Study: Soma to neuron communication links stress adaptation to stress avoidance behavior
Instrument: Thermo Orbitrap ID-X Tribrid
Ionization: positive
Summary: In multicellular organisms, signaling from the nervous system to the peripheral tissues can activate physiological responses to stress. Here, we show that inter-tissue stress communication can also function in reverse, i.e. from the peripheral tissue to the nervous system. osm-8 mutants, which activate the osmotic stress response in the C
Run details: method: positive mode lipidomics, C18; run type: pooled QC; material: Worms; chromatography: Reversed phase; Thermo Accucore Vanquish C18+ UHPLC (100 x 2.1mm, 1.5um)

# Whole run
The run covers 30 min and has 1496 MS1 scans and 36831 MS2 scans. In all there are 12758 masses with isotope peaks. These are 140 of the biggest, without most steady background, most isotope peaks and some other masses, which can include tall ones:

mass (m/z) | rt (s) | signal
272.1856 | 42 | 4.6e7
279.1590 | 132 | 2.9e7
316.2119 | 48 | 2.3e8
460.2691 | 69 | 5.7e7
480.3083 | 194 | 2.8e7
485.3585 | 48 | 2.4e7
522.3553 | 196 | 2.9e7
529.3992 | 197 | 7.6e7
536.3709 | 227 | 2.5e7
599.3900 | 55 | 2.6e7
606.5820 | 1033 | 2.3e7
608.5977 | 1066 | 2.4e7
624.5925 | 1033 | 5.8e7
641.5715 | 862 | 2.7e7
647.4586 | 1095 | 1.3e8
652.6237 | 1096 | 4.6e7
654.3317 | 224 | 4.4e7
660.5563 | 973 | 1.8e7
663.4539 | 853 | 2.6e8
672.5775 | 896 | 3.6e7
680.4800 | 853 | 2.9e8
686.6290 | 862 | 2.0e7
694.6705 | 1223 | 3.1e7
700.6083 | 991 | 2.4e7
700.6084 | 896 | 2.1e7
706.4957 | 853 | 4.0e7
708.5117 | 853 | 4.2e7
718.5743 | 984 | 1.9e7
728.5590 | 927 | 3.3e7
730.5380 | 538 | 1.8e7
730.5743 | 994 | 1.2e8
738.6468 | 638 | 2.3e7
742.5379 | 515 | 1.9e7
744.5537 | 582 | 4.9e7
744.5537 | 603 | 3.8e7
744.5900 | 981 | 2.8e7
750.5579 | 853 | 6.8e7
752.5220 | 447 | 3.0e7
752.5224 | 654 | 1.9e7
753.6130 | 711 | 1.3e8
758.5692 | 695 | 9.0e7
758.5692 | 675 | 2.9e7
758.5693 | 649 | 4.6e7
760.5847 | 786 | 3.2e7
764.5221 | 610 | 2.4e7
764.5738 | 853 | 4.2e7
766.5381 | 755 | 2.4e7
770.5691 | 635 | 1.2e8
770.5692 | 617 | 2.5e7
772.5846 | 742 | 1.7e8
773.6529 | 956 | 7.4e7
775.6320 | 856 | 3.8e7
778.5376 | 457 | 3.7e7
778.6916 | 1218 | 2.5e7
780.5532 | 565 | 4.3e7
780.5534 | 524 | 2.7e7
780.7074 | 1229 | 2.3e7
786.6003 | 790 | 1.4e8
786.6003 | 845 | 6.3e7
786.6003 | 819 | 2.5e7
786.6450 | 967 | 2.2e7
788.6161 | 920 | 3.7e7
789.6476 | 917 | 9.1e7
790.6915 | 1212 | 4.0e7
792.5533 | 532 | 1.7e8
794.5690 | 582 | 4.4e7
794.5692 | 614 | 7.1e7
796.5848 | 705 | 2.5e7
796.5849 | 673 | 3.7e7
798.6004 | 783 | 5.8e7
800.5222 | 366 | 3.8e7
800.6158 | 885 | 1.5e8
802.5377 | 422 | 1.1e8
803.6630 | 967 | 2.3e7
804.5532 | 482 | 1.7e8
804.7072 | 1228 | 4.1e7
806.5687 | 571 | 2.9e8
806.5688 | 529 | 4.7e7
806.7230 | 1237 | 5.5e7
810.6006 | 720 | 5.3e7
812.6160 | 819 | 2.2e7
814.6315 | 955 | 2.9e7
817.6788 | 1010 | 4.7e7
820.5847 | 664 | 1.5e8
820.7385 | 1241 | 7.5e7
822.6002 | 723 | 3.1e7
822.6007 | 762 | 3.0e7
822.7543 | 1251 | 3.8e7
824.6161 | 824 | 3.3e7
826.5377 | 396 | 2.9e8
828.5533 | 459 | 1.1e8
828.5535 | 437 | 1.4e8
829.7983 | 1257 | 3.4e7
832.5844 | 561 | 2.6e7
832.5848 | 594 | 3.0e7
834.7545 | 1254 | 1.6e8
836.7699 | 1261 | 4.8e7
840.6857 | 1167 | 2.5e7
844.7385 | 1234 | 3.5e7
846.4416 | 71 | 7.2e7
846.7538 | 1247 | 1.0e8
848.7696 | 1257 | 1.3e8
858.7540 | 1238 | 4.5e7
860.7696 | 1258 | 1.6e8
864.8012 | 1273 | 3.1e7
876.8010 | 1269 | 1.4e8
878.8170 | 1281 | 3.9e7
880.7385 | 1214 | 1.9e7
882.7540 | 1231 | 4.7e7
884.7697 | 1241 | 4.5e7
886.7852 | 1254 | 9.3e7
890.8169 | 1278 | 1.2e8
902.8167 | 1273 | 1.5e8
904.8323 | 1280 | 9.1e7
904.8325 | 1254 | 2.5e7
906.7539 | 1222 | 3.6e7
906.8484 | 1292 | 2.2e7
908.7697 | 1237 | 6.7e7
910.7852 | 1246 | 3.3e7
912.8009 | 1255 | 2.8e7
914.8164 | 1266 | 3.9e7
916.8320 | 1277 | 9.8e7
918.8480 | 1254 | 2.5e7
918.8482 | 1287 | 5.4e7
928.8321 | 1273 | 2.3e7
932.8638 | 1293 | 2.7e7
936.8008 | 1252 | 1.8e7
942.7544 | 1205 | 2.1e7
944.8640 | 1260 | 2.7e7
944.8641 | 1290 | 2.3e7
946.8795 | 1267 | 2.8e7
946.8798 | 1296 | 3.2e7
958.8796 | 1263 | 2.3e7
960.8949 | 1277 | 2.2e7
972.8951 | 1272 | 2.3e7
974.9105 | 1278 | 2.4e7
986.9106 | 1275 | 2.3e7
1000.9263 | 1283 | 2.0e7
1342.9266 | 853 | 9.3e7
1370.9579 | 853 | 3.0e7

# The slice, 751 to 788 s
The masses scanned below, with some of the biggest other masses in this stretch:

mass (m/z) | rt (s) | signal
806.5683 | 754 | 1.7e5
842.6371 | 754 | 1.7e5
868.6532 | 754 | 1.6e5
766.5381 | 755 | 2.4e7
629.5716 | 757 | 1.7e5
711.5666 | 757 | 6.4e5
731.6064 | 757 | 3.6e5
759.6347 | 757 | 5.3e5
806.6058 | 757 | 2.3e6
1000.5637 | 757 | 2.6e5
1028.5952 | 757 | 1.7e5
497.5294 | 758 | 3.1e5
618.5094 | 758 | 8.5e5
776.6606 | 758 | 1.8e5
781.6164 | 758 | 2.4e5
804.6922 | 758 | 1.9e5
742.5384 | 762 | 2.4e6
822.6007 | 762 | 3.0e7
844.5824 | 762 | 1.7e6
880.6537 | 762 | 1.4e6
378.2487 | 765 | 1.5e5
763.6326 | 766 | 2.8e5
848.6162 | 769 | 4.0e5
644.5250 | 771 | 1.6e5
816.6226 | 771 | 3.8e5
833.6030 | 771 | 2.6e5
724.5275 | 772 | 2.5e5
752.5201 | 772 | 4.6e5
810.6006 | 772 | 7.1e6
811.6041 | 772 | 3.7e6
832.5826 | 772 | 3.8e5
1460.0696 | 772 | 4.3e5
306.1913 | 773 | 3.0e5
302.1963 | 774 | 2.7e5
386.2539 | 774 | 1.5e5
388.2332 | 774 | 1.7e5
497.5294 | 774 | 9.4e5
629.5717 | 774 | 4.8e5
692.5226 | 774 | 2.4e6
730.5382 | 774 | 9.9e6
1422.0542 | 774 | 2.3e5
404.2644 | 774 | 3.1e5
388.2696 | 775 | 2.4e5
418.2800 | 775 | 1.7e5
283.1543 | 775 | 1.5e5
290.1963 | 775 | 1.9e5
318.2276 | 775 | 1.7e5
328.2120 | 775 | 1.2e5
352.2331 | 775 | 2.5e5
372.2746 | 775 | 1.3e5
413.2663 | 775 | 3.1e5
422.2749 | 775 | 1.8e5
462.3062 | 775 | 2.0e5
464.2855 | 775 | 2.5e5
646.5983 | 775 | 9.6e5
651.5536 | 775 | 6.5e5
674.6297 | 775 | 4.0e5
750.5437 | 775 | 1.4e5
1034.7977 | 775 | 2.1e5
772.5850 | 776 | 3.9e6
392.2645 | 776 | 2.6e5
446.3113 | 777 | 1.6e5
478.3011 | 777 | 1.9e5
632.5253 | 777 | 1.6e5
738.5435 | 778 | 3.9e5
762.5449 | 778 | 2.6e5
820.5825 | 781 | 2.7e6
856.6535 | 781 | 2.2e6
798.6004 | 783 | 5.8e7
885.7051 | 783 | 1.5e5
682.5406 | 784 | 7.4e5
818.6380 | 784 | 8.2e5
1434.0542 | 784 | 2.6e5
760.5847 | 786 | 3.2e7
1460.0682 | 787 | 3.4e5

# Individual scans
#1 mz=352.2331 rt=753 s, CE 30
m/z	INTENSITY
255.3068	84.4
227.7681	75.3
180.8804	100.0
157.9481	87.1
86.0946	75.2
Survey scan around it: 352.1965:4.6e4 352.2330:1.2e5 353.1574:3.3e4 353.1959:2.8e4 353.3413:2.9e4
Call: Best ion formula, uncertain: C16H34NO7+. Another ion of the same compound would help confirm this. Some main peaks are unassigned, so the spectrum may be mixed.

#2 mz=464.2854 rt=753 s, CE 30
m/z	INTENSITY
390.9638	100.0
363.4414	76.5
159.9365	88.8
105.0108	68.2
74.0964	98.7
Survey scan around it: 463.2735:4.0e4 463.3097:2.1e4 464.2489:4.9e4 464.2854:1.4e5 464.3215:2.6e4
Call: Best ion formula, uncertain: C22H42NO9+. Another ion of the same compound would help confirm this. Some main peaks are unassigned, so the spectrum may be mixed.

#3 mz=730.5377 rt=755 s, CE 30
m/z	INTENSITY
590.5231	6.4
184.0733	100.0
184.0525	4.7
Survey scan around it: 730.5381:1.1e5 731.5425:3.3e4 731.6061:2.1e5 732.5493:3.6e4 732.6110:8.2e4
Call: [M+H]+ of PC 32:2, C40H76NO8P (rule-based lipid annotation). Sum composition; the individual chains are not resolved.
Peaks:
- 184.0733 = C5H15NO4P+

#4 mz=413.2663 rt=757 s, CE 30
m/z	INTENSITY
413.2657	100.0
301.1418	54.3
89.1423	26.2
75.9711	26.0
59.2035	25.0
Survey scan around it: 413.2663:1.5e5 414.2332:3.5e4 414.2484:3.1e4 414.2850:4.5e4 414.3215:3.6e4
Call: Composition C24H38NaO4+; not identified further. This scan alone may not settle the call.

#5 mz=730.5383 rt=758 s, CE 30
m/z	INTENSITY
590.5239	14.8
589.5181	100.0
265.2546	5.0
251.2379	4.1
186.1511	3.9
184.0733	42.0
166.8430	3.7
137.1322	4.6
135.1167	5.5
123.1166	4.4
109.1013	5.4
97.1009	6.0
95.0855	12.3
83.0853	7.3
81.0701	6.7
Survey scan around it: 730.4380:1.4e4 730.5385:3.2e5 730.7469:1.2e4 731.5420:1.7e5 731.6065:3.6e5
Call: Composition C40H77NO8P+; not identified further. Likely class: Glycerophospholipids.
Peaks:
- 81.0701 = C6H9+
- 83.0853 = C6H11+
- 95.0855 = C7H11+
- 97.1009 = C7H13+
- 109.1013 = C8H13+
- 123.1166 = C9H15+
- 135.1167 = C10H15+
- 137.1322 = C10H17+
- 184.0733 = C5H15NO4P+
- 589.5181 = C38H69O4+

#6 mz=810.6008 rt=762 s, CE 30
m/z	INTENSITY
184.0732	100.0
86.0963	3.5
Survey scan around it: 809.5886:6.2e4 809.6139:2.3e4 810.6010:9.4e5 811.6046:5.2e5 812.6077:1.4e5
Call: C46H85NO8P+; most likely C46H84NO8P as [M+H]+. No structure assigned. Likely class: Glycerophospholipids.
Peaks:
- 184.0732 = C5H15NO4P+

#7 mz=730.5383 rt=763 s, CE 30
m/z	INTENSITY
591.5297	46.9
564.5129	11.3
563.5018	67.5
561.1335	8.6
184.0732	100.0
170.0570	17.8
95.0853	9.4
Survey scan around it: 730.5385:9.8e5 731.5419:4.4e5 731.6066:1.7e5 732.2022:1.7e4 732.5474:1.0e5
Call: PC 32:2, C40H76NO8P, [M+H]+; phosphatidylcholine by its class-specific fragments.
Peaks:
- 95.0853 = C7H11+
- 170.0570 = C4H13NO4P+
- 184.0732 = C5H15NO4P+
- 563.5018 = C36H67O4+
- 564.5129 = C39H66NO+

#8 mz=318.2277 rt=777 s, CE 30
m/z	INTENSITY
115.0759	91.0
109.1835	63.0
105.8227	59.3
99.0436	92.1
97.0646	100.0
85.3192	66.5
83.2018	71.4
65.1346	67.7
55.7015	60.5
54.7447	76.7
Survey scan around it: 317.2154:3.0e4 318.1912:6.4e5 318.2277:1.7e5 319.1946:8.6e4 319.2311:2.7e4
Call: Best ion formula, uncertain: C16H32NO5+. Some main peaks are unassigned, so the spectrum may be mixed. The spectrum may be mixed.

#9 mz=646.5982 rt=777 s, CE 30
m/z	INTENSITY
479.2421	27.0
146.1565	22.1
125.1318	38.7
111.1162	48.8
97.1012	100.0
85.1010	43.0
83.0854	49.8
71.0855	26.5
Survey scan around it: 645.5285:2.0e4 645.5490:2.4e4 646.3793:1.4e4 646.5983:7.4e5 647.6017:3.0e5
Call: Best ion formula, uncertain: C38H80NO6+. Another ion of the same compound would help confirm this.
Peaks:
- 71.0855 = C5H11+
- 83.0854 = C6H11+
- 85.1010 = C6H13+
- 97.1012 = C7H13+
- 111.1162 = C8H15+
- 125.1318 = C9H17+

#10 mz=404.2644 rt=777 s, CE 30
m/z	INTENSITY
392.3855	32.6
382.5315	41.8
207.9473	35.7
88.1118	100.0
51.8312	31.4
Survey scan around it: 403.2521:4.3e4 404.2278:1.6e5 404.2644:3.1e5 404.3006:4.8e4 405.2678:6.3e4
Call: Best ion formula, uncertain: C20H38NO7+. This scan alone may not settle the call. Some main peaks are unassigned, so the spectrum may be mixed.

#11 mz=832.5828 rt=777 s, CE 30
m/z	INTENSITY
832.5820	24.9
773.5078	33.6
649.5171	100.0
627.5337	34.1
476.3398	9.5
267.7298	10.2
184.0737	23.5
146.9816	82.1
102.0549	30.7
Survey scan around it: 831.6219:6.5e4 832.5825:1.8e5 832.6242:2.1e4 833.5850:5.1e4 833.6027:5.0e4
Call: C46H84NNaO8P+; most likely C46H84NO8P as [M+Na]+. No structure assigned. Likely class: Glycerophospholipids.
Peaks:
- 102.0549 = C4H8NO2+
- 146.9816 = C2H5NaO4P+
- 627.5337 = C41H71O4+
- 773.5078 = C43H75NaO8P+
- 832.5820 = C46H84NNaO8P+ precursor

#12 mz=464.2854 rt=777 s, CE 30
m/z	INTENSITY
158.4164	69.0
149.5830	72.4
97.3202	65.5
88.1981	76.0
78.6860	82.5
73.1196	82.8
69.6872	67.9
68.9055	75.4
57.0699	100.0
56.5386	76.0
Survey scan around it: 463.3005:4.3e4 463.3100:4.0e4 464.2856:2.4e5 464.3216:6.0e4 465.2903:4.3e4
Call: Best ion formula, uncertain: C22H42NO9+. Another ion of the same compound would help confirm this. Some main peaks are unassigned, so the spectrum may be mixed.

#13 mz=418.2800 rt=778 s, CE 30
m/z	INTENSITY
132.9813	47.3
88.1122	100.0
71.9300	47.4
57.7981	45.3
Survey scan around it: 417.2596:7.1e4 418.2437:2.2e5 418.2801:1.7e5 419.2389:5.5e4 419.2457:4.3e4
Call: Best ion formula, uncertain: C21H40NO7+. Another ion of the same compound would help confirm this. Some main peaks are unassigned, so the spectrum may be mixed. The spectrum may be mixed.

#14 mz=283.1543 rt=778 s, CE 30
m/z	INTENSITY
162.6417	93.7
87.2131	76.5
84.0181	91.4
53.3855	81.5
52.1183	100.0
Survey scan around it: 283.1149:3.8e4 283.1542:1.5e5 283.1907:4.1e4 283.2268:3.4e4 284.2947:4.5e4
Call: Composition C15H23O5+; not identified further. May be an in-source fragment. Some main peaks are unassigned, so the spectrum may be mixed. The spectrum may be mixed.

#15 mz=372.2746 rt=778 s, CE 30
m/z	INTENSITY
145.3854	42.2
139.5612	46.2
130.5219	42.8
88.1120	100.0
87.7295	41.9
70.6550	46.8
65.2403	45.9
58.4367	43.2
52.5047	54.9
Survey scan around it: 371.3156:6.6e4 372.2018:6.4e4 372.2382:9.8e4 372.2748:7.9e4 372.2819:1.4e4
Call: Best ion formula, uncertain: C20H38NO5+. This scan alone may not settle the call. Some main peaks are unassigned, so the spectrum may be mixed. The spectrum may be mixed.

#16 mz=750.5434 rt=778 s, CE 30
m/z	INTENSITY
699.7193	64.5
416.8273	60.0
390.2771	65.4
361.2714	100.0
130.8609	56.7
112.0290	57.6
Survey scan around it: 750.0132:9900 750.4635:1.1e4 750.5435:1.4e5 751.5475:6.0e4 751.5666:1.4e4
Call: Best ion formula, uncertain: C43H77NO7P+.

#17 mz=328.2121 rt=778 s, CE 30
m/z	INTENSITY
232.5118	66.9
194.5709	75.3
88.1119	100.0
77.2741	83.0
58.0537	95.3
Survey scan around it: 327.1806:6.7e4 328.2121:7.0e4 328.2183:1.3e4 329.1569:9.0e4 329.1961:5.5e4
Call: Best ion formula, uncertain: C17H30NO5+. Another ion of the same compound would help confirm this. Some main peaks are unassigned, so the spectrum may be mixed. The spectrum may be mixed.

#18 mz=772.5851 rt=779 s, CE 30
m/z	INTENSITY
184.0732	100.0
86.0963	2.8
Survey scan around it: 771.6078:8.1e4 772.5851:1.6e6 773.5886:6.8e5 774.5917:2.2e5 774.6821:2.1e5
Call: C43H83NO8P+; most likely C43H82NO8P as [M+H]+. No structure assigned. Likely class: Glycerophospholipids.
Peaks:
- 184.0732 = C5H15NO4P+

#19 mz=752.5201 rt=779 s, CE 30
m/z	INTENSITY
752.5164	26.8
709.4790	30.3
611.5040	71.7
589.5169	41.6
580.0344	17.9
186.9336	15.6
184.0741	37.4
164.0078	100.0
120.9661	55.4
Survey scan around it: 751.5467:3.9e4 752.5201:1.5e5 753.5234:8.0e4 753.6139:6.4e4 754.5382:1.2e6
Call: Composition C40H76NNaO8P+; not identified further. Likely class: Glycerophospholipids.
Peaks:
- 164.0078 = C2H8NNaO4P+
- 752.5164 = C40H76NNaO8P+ precursor

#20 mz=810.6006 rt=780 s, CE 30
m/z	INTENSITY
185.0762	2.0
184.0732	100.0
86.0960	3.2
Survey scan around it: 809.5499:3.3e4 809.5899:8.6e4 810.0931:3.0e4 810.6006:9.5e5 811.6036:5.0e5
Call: Lipid: PC 38:4 (C46H84NO8P, [M+H]+). Only the total of carbons and double bonds is known.
Peaks:
- 184.0732 = C5H15NO4P+

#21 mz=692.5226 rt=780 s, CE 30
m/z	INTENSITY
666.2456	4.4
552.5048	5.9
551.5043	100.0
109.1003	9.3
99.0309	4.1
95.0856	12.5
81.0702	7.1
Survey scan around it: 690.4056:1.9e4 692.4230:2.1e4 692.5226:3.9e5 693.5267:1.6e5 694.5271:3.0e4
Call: [M+H]+ of PE 32:0, C37H74NO8P (rule-based lipid annotation).
Peaks:
- 81.0702 = C6H9+
- 95.0856 = C7H11+
- 109.1003 = C8H13+

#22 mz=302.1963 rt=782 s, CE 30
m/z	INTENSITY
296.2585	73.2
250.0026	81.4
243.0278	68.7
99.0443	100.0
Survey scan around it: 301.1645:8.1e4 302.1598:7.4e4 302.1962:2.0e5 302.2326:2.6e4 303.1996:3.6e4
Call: Best ion formula, uncertain: C15H28NO5+. Some main peaks are unassigned, so the spectrum may be mixed.

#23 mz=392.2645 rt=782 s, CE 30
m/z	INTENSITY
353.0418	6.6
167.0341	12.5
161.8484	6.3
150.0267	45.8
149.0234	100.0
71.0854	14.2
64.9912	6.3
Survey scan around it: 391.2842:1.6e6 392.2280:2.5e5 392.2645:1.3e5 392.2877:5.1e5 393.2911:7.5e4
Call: Best ion formula, uncertain: C19H38NO7+. This spectrum alone may not be enough to confirm it. The spectrum may be mixed.
Peaks:
- 71.0854 = C5H11+
- 149.0234 = C8H5O3+
- 167.0341 = C8H7O4+

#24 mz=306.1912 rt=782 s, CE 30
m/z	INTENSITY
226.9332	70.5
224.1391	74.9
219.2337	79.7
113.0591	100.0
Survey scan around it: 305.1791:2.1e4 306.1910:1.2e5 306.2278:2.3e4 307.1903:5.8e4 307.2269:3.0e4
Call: Best ion formula, uncertain: C14H28NO6+. Another ion of the same compound would help confirm this.

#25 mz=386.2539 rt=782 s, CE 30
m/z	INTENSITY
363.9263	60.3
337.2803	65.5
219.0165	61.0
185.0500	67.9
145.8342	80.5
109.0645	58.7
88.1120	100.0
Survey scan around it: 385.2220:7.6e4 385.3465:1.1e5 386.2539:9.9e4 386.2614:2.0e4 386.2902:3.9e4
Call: Best ion formula, uncertain: C20H36NO6+. Some main peaks are unassigned, so the spectrum may be mixed. The spectrum may be mixed.

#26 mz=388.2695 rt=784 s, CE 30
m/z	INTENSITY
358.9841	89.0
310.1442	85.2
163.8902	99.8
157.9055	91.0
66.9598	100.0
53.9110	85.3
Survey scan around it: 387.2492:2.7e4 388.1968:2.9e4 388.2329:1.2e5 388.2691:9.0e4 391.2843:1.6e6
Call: Best ion formula, uncertain: C20H38NO6+. Another ion of the same compound would help confirm this. Some main peaks are unassigned, so the spectrum may be mixed. The spectrum may be mixed.

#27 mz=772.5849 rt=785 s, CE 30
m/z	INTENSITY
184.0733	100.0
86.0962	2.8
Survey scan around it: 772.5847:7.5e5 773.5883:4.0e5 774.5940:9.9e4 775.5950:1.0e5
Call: C43H83NO8P+; most likely C43H82NO8P as [M+H]+. No structure assigned. Likely class: Glycerophospholipids.
Peaks:
- 184.0733 = C5H15NO4P+

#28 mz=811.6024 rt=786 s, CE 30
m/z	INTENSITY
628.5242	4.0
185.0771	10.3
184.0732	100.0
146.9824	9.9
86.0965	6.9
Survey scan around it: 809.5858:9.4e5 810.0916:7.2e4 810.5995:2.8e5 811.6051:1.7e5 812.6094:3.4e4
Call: Lipid PC 38:4 (C46H84NO8P, [M+H]+); chains and positions are not fixed. What was isolated is the M+1 isotope of that ion.

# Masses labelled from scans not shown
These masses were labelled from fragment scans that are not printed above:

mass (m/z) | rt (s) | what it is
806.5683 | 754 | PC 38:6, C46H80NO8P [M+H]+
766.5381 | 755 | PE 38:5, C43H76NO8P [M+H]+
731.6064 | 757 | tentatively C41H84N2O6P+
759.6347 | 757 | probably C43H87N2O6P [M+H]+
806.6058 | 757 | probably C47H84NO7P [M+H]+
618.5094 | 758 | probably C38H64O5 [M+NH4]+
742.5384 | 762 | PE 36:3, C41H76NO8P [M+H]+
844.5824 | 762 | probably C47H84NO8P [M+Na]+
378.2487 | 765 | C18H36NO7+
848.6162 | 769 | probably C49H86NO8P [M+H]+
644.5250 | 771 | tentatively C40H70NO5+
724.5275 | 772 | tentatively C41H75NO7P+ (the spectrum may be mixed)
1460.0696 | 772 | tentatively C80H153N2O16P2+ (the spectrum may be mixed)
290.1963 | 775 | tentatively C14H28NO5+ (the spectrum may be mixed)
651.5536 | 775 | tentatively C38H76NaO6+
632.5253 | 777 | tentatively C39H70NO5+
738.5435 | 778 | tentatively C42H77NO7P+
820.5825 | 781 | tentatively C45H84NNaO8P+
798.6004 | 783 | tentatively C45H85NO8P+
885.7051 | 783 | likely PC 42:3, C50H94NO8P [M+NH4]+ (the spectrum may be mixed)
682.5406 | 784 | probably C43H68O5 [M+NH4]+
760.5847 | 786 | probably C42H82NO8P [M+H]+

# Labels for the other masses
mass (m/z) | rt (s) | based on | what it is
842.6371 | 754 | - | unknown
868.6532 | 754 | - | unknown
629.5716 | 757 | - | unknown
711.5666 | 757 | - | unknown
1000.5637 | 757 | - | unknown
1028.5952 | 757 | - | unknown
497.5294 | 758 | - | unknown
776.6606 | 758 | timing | probably [M+NH4]+ of the molecule that gives 759.6347 (C43H87N2O6P)
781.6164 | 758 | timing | probably [M+Na]+ of the molecule that gives 759.6347 (C43H87N2O6P)
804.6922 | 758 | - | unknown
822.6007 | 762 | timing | probably [M+H]+ of the molecule that gives 844.5824 (C47H84NO8P)
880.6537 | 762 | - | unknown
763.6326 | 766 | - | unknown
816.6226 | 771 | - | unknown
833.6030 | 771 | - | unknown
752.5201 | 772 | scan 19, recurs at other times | C40H76NNaO8P+ (perhaps background, or a peak's tail)
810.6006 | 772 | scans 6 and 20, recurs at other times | PC 38:4, C46H84NO8P [M+H]+ (perhaps background, or a peak's tail)
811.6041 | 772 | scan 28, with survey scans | probably an isotope peak of 810.6006
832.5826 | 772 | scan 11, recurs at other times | probably C46H84NO8P [M+Na]+ (perhaps background, or a peak's tail)
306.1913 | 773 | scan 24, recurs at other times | tentatively C14H28NO6+ (perhaps background, or a peak's tail)
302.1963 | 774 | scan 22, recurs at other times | tentatively C15H28NO5+ (the spectrum may be mixed) (perhaps background, or a peak's tail)
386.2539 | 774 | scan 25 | tentatively C20H36NO6+ (the spectrum may be mixed)
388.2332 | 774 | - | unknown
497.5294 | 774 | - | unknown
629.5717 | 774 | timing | probably [M+H]+ of the molecule that gives 651.5536 (tentatively C38H76O6)
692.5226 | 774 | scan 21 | PE 32:0, C37H74NO8P [M+H]+
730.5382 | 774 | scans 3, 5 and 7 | PC 32:2, C40H76NO8P [M+H]+
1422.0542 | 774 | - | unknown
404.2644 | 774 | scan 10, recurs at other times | tentatively C20H38NO7+ (the spectrum may be mixed) (perhaps background, or a peak's tail)
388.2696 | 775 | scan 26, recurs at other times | tentatively C20H38NO6+ (the spectrum may be mixed) (perhaps background, or a peak's tail)
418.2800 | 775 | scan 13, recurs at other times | tentatively C21H40NO7+ (the spectrum may be mixed) (perhaps background, or a peak's tail)
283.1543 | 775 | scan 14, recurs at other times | probably C15H23O5+ (the spectrum may be mixed) (perhaps background, or a peak's tail)
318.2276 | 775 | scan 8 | tentatively C16H32NO5+ (the spectrum may be mixed)
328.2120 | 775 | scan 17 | tentatively C17H30NO5+ (the spectrum may be mixed)
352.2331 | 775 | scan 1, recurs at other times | tentatively C16H34NO7+ (the spectrum may be mixed) (perhaps background, or a peak's tail)
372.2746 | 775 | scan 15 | tentatively C20H38NO5+ (the spectrum may be mixed)
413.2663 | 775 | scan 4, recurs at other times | probably C24H38NaO4+ (perhaps background, or a peak's tail)
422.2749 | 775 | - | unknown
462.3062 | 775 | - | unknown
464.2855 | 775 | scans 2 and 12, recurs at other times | tentatively C22H42NO9+ (the spectrum may be mixed) (perhaps background, or a peak's tail)
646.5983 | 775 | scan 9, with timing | probably [M+NH4]+ of the molecule that gives 651.5536 (tentatively C38H76O6)
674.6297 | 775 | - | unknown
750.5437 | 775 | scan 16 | tentatively C43H77NO7P+
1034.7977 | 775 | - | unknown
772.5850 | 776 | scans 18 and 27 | probably C43H82NO8P [M+H]+
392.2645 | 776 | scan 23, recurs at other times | tentatively C19H38NO7+ (the spectrum may be mixed) (perhaps background, or a peak's tail)
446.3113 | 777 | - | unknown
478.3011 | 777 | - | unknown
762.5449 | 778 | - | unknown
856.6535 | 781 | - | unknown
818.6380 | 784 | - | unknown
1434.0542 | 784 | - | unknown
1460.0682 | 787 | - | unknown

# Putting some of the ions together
- At 757 s, 3 masses probably come from one molecule, C43H87N2O6P: 759.6347 [M+H]+, 781.6164 [M+Na]+ and 776.6606 [M+NH4]+.
- At 762 s, 2 masses probably come from one molecule, C47H84NO8P: 844.5824 [M+Na]+ and 822.6007 [M+H]+.
- At 775 s, 3 masses probably come from one molecule, C38H76O6: 651.5536 [M+Na]+, 629.5717 [M+H]+ and 646.5983 [M+NH4]+.